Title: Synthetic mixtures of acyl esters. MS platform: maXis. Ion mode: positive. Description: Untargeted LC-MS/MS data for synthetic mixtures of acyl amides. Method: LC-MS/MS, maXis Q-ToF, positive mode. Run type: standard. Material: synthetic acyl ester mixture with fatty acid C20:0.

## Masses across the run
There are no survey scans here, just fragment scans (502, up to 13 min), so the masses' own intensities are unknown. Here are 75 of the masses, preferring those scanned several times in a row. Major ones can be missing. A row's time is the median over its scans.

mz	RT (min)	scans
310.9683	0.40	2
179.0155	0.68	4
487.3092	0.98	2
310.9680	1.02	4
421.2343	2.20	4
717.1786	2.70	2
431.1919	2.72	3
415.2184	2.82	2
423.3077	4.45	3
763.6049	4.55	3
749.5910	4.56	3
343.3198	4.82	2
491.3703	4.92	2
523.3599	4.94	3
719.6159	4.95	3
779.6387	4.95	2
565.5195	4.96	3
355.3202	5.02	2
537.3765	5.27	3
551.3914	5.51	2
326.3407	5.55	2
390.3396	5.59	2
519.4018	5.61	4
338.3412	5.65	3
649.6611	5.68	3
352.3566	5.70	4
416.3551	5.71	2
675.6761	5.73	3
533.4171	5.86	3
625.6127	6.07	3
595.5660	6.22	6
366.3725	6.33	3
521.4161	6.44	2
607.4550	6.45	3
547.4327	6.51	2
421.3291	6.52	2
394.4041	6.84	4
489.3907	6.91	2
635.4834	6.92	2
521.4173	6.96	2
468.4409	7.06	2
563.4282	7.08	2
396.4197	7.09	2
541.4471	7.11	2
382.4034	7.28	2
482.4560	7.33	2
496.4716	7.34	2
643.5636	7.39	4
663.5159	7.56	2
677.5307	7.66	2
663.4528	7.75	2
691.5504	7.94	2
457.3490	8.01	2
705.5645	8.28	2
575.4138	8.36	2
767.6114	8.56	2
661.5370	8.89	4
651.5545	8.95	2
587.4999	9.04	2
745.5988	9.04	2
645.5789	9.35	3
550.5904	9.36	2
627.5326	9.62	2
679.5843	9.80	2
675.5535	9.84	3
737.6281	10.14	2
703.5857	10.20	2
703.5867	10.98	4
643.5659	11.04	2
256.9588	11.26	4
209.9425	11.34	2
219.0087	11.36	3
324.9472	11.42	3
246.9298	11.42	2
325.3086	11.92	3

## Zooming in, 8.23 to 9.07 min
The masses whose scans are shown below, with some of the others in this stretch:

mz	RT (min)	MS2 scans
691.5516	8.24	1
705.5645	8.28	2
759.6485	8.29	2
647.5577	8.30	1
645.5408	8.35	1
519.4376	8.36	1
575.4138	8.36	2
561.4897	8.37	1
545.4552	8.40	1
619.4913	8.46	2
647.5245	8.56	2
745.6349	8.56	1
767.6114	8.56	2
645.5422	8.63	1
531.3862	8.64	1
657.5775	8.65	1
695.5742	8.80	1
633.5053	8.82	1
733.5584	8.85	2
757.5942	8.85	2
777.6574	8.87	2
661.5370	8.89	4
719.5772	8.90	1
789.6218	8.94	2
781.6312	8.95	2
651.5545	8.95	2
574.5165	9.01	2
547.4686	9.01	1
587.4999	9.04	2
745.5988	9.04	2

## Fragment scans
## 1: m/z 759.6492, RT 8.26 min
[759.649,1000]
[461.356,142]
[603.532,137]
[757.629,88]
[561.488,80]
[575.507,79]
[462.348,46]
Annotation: Ion formula probably C46H88NaO6+. This scan alone may not settle the call.

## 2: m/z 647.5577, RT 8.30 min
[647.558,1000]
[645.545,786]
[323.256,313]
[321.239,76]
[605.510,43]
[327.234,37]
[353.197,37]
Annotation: Formula candidates: C39H76NaO5+, score 0.08. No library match.

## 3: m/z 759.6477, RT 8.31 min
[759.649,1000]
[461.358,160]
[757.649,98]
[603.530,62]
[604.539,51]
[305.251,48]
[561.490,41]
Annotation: Ion formula probably C46H88NaO6+. Confidence 0.65.
Peak assignments: 461.358 = C27H50NaO4+; 603.530 = C37H72NaO4+; 759.649 = C46H88NaO6+ (precursor)

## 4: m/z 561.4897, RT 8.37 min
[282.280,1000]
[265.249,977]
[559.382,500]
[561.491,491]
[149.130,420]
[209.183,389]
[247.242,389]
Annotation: Ion formula probably C36H65O4+.

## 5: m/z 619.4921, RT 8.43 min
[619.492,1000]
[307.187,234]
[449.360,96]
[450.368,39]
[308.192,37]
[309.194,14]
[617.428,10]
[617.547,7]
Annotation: C36H68NaO6+; most likely C36H68O6 as [M+Na]+. No structure assigned. This scan alone may not settle the call. Confidence 0.74.
Peak assignments: 307.187 = C16H28NaO4+; 619.492 = C36H68NaO6+ (precursor)

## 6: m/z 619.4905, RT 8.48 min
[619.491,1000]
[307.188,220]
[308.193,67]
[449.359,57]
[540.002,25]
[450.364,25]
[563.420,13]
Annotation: C36H68NaO6+; most likely C36H68O6 as [M+Na]+. No structure assigned. This scan alone may not settle the call. Confidence 0.78.
Peak assignments: 307.188 = C16H28NaO4+; 449.359 = C26H50NaO4+; 619.491 = C36H68NaO6+ (precursor)

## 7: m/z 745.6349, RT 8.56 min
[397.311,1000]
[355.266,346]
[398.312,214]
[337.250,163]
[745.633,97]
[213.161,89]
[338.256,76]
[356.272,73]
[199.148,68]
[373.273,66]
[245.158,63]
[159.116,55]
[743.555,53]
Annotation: Ion formula probably C47H85O6+. Confidence 0.80.
Peak assignments: 159.116 = C12H15+; 199.148 = C15H19+; 373.273 = C24H37O3+; 397.311 = C27H41O2+; 745.633 = C47H85O6+ (precursor)

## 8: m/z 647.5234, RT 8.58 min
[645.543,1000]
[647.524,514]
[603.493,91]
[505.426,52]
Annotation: Composition C38H72NaO6+; not identified further. This scan alone may not settle the call. Some main peaks are unassigned, so the spectrum may be mixed.

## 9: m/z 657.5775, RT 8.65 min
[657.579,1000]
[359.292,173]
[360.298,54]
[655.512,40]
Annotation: C41H78NaO4+; most likely C41H78O4 as [M+Na]+. No structure assigned. This ion alone may not settle the call. Confidence 0.75.
Peak assignments: 359.292 = C22H40NaO2+; 657.579 = C41H78NaO4+ (precursor)

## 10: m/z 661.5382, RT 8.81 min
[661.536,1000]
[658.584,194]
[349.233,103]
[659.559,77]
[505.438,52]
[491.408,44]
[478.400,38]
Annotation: Ion formula probably C39H74NaO6+.

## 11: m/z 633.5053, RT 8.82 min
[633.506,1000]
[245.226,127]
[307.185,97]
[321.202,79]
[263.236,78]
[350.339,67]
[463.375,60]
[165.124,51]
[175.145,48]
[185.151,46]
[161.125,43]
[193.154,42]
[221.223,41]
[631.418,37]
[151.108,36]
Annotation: Ion formula probably C37H70NaO6+. This scan alone may not settle the call. Confidence 0.76.
Peak assignments: 165.124 = C9H18NaO+; 245.226 = C18H29+; 263.236 = C18H31O+; 321.202 = C17H30NaO4+; 463.375 = C27H52NaO4+; 633.506 = C37H70NaO6+ (precursor)

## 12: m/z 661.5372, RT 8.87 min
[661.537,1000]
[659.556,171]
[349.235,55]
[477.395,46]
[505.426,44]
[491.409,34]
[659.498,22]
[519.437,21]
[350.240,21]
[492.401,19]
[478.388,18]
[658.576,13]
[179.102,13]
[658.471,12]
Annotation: Composition C39H74NaO6+; not identified further. This scan alone may not settle the call.

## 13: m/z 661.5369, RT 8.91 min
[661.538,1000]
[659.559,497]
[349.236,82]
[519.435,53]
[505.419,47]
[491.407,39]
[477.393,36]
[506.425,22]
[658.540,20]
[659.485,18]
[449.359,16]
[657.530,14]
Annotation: Composition C39H74NaO6+; not identified further. This scan alone may not settle the call.

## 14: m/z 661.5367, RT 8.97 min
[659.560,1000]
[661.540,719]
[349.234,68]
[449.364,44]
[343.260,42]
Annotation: Composition C39H74NaO6+; not identified further. This scan alone may not settle the call.

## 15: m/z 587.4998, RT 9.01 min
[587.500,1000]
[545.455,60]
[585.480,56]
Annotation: Ion formula probably C36H68NaO4+. This scan alone may not settle the call. Confidence 0.73.
Peak assignments: 545.455 = C33H62NaO4+ (loss of C3H6); 587.500 = C36H68NaO4+ (precursor)

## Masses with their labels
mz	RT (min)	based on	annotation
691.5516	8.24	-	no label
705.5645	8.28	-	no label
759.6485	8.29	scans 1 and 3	tentatively C46H88NaO6+
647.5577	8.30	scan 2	no label
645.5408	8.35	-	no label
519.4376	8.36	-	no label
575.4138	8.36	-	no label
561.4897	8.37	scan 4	tentatively C36H65O4+
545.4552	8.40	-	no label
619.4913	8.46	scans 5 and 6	probably C36H68O6 [M+Na]+
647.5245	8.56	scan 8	probably C38H72NaO6+ (the spectrum may be mixed)
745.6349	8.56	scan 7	tentatively C47H85O6+
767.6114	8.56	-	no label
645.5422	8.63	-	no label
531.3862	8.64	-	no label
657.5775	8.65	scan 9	probably C41H78O4 [M+Na]+
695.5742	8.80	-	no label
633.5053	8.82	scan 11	tentatively C37H70NaO6+
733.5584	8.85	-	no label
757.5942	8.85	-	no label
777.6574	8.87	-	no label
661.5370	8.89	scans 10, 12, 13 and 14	tentatively C39H74NaO6+
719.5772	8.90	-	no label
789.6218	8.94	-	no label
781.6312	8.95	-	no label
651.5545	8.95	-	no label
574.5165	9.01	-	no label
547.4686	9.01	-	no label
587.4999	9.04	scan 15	tentatively C36H68NaO4+
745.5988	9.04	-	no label